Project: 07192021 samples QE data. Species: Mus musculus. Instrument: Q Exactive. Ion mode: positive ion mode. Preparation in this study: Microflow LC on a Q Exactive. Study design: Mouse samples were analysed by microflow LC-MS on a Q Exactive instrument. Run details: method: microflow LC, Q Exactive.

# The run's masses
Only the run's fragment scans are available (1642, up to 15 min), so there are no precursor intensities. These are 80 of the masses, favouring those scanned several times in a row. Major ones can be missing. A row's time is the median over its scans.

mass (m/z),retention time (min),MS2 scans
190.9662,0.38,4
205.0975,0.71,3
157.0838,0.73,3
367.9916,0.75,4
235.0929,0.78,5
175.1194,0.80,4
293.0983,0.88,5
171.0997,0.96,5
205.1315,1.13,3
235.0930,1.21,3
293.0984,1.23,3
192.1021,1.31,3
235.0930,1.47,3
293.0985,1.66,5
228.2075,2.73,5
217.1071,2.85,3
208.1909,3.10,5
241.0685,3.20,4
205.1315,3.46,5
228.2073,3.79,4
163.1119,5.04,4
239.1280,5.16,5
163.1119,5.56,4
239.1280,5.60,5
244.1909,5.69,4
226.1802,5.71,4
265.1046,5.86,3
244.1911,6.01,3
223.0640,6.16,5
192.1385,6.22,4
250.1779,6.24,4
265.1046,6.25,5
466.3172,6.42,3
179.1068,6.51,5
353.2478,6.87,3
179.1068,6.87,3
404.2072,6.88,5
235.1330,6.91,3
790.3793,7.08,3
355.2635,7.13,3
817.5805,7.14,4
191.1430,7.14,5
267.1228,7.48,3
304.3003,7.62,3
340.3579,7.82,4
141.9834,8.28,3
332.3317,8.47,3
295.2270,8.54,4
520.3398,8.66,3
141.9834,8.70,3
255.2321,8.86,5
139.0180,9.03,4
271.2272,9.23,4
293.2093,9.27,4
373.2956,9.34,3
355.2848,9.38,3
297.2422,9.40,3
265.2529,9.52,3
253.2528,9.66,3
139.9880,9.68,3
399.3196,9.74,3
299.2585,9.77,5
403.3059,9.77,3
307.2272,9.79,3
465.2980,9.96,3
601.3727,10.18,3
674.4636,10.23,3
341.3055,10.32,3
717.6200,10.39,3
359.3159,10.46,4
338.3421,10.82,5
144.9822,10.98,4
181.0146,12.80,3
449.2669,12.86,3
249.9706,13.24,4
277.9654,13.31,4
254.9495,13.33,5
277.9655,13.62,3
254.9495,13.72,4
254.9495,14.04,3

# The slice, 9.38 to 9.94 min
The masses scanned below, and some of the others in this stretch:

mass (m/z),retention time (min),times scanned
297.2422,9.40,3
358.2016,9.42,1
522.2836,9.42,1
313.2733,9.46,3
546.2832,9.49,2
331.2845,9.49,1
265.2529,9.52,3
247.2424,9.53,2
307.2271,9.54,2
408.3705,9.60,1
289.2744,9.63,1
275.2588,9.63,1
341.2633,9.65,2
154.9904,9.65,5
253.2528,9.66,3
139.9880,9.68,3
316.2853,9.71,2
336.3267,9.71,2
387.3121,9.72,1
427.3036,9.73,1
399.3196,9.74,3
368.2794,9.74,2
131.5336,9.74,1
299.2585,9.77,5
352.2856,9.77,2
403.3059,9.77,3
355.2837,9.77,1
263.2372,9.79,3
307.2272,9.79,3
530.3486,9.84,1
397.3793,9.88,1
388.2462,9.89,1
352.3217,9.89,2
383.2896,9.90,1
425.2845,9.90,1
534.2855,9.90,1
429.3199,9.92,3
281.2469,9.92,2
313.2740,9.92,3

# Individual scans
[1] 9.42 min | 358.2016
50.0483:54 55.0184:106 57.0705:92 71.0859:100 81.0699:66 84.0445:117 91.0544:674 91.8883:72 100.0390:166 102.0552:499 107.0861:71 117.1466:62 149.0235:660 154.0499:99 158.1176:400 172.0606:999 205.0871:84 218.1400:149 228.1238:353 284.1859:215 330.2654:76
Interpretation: Ion formula probably C21H28NO4+. (p = 0.89).
Annotated peaks: 228.1238 = C11H18NO4+ | 205.0871 = C12H13O3+ | 172.0606 = C7H10NO4+ | 158.1176 = C8H16NO2+ | 154.0499 = C7H8NO3+ | 149.0235 = C8H5O3+ | 107.0861 = C8H11+ | 102.0552 = C4H8NO2+ | 100.0390 = C4H6NO2+ | 91.0544 = C7H7+ | 84.0445 = C4H6NO+ | 81.0699 = C6H9+ | 71.0859 = C5H11+ | 57.0705 = C4H9+ | 55.0184 = C3H3O+

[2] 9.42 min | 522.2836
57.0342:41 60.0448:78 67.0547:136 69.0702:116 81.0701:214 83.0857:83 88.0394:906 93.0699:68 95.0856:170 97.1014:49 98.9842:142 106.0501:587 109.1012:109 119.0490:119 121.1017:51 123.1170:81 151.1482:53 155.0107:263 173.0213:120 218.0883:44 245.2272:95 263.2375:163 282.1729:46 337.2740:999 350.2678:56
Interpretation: A weak lead: LPS 18:2, C24H44NO9P, [M+H]+. (p = 0.65).
Annotated peaks: 337.2740 = C21H37O3+ | 263.2375 = C18H31O+ | 245.2272 = C18H29+ | 173.0213 = C3H10O6P+ | 155.0107 = C3H8O5P+ | 151.1482 = C11H19+ | 123.1170 = C9H15+ | 121.1017 = C9H13+ | 119.0490 = C8H7O+ | 109.1012 = C8H13+ | 106.0501 = C3H8NO3+ | 98.9842 = H4O4P+ | 97.1014 = C7H13+ | 95.0856 = C7H11+ | 93.0699 = C7H9+ | 88.0394 = C3H6NO2+ | 83.0857 = C6H11+ | 81.0701 = C6H9+ | 69.0702 = C5H9+ | 67.0547 = C5H7+ | 60.0448 = C2H6NO+ | 57.0342 = C3H5O+

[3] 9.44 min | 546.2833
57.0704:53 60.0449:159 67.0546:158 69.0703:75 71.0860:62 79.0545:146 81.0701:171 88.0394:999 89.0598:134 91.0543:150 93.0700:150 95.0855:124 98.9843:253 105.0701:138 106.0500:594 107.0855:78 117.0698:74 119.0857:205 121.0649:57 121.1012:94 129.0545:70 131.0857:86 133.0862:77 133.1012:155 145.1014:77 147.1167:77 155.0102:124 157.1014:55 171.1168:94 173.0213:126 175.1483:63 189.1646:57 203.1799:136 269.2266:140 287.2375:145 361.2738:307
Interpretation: A weak lead: LPS 20:4, C26H44NO9P, [M+H]+. (p = 0.58).
Annotated peaks: 361.2738 = C23H37O3+ | 287.2375 = C20H31O+ | 269.2266 = C20H29+ | 203.1799 = C15H23+ | 189.1646 = C14H21+ | 175.1483 = C13H19+ | 173.0213 = C3H10O6P+ | 171.1168 = C13H15+ | 157.1014 = C12H13+ | 155.0102 = C3H8O5P+ | 147.1167 = C11H15+ | 145.1014 = C11H13+ | 133.1012 = C10H13+ | 133.0862 = C6H13O3+ | 131.0857 = C10H11+ | 129.0545 = C6H9O3+ | 121.1012 = C9H13+ | 121.0649 = C8H9O+ | 119.0857 = C9H11+ | 117.0698 = C9H9+ | 107.0855 = C8H11+ | 106.0500 = C3H8NO3+ | 105.0701 = C8H9+ | 98.9843 = H4O4P+ | 95.0855 = C7H11+ | 93.0700 = C7H9+ | 91.0543 = C7H7+ | 89.0598 = C4H9O2+ | 88.0394 = C3H6NO2+ | 81.0701 = C6H9+ | 79.0545 = C6H7+ | 71.0860 = C5H11+ | 69.0703 = C5H9+ | 67.0546 = C5H7+ | 60.0449 = C2H6NO+ | 57.0704 = C4H9+

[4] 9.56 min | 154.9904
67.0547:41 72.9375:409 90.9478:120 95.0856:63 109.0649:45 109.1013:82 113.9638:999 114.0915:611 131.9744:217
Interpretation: Probably not a sample metabolite as such: iron adduct ion, FeC4H7N2O+. (p = 0.96)

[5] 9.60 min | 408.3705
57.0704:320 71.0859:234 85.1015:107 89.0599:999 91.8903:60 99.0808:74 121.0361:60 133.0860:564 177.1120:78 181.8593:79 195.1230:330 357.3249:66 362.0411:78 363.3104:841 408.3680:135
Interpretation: [M+NH4]+ of C22H46O5; a weak lead is 2-[2-[2-(2-tetradecoxyethoxy)ethoxy]ethoxy]ethanol, CCCCCCCCCCCCCCOCCOCCOCCOCCO or something close to it. (p = 0.70).
Annotated peaks: 408.3680 = C22H50NO5+ (precursor) | 363.3104 = C20H43O5+ loss of C2H7N | 195.1230 = C8H19O5+ | 99.0808 = C6H11O+ | 85.1015 = C6H13+ | 71.0859 = C5H11+ | 57.0704 = C4H9+

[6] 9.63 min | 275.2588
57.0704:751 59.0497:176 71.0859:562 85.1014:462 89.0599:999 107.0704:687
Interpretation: [M+H]+ of C16H34O3; probably 2-(2-dodecoxyethoxy)ethanol, CCCCCCCCCCCCOCCOCCO or a near isomer. (p = 0.77). Class: Organooxygen compounds.
Annotated peaks: 107.0704 = C4H11O3+ | 85.1014 = C6H13+ | 71.0859 = C5H11+ | 59.0497 = C3H7O+ | 57.0704 = C4H9+

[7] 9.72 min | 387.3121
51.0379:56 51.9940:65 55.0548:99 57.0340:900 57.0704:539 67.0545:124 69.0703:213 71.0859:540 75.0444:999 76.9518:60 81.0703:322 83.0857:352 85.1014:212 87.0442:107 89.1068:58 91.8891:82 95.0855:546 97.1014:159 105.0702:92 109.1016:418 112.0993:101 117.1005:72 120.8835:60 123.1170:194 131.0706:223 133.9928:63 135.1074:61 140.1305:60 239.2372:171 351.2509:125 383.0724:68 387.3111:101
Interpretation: Ion C22H43O5+, likely [M+H]+ of C22H42O5; structure open. (p = 0.84).
Annotated peaks: 387.3111 = C22H43O5+ (precursor) | 239.2372 = C16H31O+ | 131.0706 = C6H11O3+ | 123.1170 = C9H15+ | 109.1016 = C8H13+ | 105.0702 = C8H9+ | 97.1014 = C7H13+ | 95.0855 = C7H11+ | 87.0442 = C4H7O2+ | 85.1014 = C6H13+ | 83.0857 = C6H11+ | 81.0703 = C6H9+ | 75.0444 = C3H7O2+ | 71.0859 = C5H11+ | 69.0703 = C5H9+ | 67.0545 = C5H7+ | 57.0704 = C4H9+ | 57.0340 = C3H5O+ | 55.0548 = C4H7+

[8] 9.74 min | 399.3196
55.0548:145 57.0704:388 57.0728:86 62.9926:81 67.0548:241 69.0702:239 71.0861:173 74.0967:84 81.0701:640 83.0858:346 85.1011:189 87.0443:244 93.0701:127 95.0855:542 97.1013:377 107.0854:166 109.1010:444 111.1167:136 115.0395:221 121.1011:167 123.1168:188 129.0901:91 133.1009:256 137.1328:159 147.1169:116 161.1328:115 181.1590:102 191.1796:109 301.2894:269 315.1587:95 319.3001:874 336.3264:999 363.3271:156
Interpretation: Low-mass fragments fit 161.1328 C12H17+, 147.1169 C11H15+, 137.1328 C10H17+, 133.1009 C10H13+, 123.1168 C9H15+, 121.1011 C9H13+, 115.0395 C5H7O3+, 111.1167 C8H15+, 109.1010 C8H13+, 107.0854 C8H11+, 97.1013 C7H13+, 95.0855 C7H11+, 93.0701 C7H9+, 87.0443 C4H7O2+, 85.1011 C6H13+, 83.0858 C6H11+, 81.0701 C6H9+, 74.0967 C4H12N+, 71.0861 C5H11+, 69.0702 C5H9+, 67.0548 C5H7+, 57.0704 C4H9+.

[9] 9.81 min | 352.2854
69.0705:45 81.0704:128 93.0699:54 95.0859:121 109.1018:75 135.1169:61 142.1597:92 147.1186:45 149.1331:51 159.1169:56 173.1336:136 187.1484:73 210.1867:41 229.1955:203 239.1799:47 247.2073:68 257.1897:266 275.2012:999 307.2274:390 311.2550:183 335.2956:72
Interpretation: Ion formula probably C21H38NO3+. (p = 0.88).
Annotated peaks: 307.2274 = C19H31O3+ loss of C2H7N | 275.2012 = C18H27O2+ | 257.1897 = C18H25O+ | 239.1799 = C18H23+ | 187.1484 = C14H19+ | 173.1336 = C13H17+ | 159.1169 = C12H15+ | 149.1331 = C11H17+ | 142.1597 = C9H20N+ | 135.1169 = C10H15+ | 109.1018 = C8H13+ | 95.0859 = C7H11+ | 93.0699 = C7H9+ | 81.0704 = C6H9+ | 69.0705 = C5H9+

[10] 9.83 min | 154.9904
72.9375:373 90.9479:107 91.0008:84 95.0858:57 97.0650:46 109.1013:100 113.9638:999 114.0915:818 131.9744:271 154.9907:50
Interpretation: Probably not a sample metabolite as such: iron adduct ion, FeC4H7N2O+. (p = 0.96)

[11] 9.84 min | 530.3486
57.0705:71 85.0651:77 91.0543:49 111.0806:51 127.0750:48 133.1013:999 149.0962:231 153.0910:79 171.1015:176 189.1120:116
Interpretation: Ion C31H48NO6+, likely [M+NH4]+ of C31H44O6; structure open. (p = 0.89). Class: Benzene and substituted derivatives.
Annotated peaks: 189.1120 = C9H17O4+ | 171.1015 = C9H15O3+ | 153.0910 = C9H13O2+ | 149.0962 = C10H13O+ | 133.1013 = C10H13+ | 127.0750 = C7H11O2+ | 111.0806 = C7H11O+ | 91.0543 = C7H7+ | 85.0651 = C5H9O+ | 57.0705 = C4H9+

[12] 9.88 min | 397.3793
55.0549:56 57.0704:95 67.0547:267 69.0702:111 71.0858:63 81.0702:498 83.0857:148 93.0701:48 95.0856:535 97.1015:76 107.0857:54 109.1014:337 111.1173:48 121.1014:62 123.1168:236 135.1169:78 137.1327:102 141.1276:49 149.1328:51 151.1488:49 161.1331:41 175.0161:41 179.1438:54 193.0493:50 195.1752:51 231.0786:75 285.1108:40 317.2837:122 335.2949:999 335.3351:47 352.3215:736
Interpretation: Precursor loses C2H7N to 352.3215. Low-mass fragments fit 149.1328 C11H17+, 137.1327 C10H17+, 135.1169 C10H15+, 123.1168 C9H15+, 121.1014 C9H13+, 109.1014 C8H13+, 107.0857 C8H11+, 97.1015 C7H13+, 95.0856 C7H11+, 83.0857 C6H11+, 81.0702 C6H9+, 71.0858 C5H11+, 69.0702 C5H9+, 67.0547 C5H7+, 57.0704 C4H9+. Ranked ion formulas (unconfirmed): C24H49N2O2+, score 0.41.

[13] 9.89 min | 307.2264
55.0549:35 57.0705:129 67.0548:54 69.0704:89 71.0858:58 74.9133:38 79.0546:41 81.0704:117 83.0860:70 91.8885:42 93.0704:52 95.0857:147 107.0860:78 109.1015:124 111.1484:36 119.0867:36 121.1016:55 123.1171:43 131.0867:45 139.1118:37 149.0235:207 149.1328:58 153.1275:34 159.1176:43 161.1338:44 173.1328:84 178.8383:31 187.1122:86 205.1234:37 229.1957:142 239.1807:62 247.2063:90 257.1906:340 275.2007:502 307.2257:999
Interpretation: Ion formula probably C19H31O3+. (p = 0.53).
Annotated peaks: 307.2257 = C19H31O3+ (precursor) | 275.2007 = C18H27O2+ loss of CH4O | 257.1906 = C18H25O+ | 247.2063 = C17H27O+ loss of C2H4O2 | 229.1957 = C17H25+ loss of C2H6O3 | 205.1234 = C13H17O2+ | 173.1328 = C13H17+ | 159.1176 = C12H15+ | 153.1275 = C10H17O+ | 149.1328 = C11H17+ | 139.1118 = C9H15O+ | 123.1171 = C9H15+ | 121.1016 = C9H13+ | 109.1015 = C8H13+ | 107.0860 = C8H11+ | 95.0857 = C7H11+ | 93.0704 = C7H9+ | 83.0860 = C6H11+ | 81.0704 = C6H9+ | 79.0546 = C6H7+ | 71.0858 = C5H11+ | 69.0704 = C5H9+ | 67.0548 = C5H7+ | 57.0705 = C4H9+ | 55.0549 = C4H7+

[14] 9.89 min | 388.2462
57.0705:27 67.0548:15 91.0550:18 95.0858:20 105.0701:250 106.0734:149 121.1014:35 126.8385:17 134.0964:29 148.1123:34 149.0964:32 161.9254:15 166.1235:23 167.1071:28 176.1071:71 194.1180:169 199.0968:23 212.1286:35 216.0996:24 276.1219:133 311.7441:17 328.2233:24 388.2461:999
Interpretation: Ion formula probably C21H35NNaO4+. (p = 0.59).
Annotated peaks: 388.2461 = C21H35NNaO4+ (precursor) | 216.0996 = C11H15NNaO2+ | 212.1286 = C11H18NO3+ | 199.0968 = C10H15O4+ | 194.1180 = C11H16NO2+ | 176.1071 = C11H14NO+ | 167.1071 = C10H15O2+ | 166.1235 = C10H16NO+ | 149.0964 = C10H13O+ | 148.1123 = C10H14N+ | 134.0964 = C9H12N+ | 121.1014 = C9H13+ | 105.0701 = C8H9+ | 95.0858 = C7H11+ | 91.0550 = C7H7+ | 67.0548 = C5H7+ | 57.0705 = C4H9+

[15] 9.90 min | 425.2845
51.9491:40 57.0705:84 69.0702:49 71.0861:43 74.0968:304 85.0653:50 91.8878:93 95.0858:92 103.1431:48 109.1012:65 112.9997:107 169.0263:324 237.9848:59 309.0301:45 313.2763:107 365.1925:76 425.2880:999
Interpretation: Low-mass fragments fit 109.1012 C8H13+, 95.0858 C7H11+, 85.0653 C5H9O+, 74.0968 C4H12N+, 71.0861 C5H11+, 69.0702 C5H9+, 57.0705 C4H9+.

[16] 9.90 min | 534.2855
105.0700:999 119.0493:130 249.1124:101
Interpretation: Ranked ion formulas (unconfirmed): C32H40NO6+, score 0.84. Under C32H40NO6+: fragment formulas: 249.1124 C14H17O4+, 119.0493 C8H7O+, 105.0700 C8H9+.

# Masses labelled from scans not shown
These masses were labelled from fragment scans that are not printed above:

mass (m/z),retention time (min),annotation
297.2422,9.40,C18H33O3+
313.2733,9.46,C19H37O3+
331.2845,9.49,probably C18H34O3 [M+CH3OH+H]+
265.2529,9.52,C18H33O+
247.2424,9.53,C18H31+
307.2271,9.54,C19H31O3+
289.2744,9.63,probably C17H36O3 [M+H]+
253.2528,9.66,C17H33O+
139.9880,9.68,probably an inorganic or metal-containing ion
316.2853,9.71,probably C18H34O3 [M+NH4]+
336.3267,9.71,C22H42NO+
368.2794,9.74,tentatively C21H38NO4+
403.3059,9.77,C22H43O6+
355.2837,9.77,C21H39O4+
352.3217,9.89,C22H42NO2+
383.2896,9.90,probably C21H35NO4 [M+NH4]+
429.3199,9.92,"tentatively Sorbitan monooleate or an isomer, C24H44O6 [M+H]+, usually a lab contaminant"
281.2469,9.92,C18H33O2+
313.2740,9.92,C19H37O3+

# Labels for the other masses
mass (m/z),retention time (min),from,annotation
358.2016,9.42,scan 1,tentatively C21H28NO4+
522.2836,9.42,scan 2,"tentatively LPS 18:2, C24H44NO9P [M+H]+"
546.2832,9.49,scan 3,"tentatively LPS 20:4, C26H44NO9P [M+H]+"
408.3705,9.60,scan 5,"tentatively 2-[2-[2-(2-tetradecoxyethoxy)ethoxy]ethoxy]ethanol or an isomer, C22H46O5 [M+NH4]+, usually a lab contaminant"
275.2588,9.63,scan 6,"likely 2-(2-dodecoxyethoxy)ethanol or an isomer, C16H34O3 [M+H]+, usually a lab contaminant"
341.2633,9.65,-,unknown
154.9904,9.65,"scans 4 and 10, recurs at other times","probably an iron adduct ion (perhaps background, or a peak's tail)"
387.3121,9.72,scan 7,probably C22H42O5 [M+H]+
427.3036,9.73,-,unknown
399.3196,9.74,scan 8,unknown
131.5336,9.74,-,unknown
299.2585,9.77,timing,probably [M+H]+ of the molecule that gives 316.2853 (C18H34O3)
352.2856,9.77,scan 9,tentatively C21H38NO3+
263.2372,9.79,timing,probably [M+H-2H2O]+ of the molecule that gives 316.2853 (C18H34O3)
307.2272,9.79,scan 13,tentatively C19H31O3+
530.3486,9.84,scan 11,probably C31H44O6 [M+NH4]+
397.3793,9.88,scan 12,unknown
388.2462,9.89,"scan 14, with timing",probably [M+Na]+ of the molecule that gives 383.2896 (C21H35NO4)
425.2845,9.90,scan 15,unknown
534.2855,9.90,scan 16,unknown

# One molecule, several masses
- At 9.71 min, 3 masses probably come from one molecule, C18H34O3: 316.2853 [M+NH4]+, 299.2585 [M+H]+ and 263.2372 [M+H-2H2O]+.
- At 9.90 min, 2 masses probably come from one molecule, C21H35NO4: 383.2896 [M+NH4]+ and 388.2462 [M+Na]+.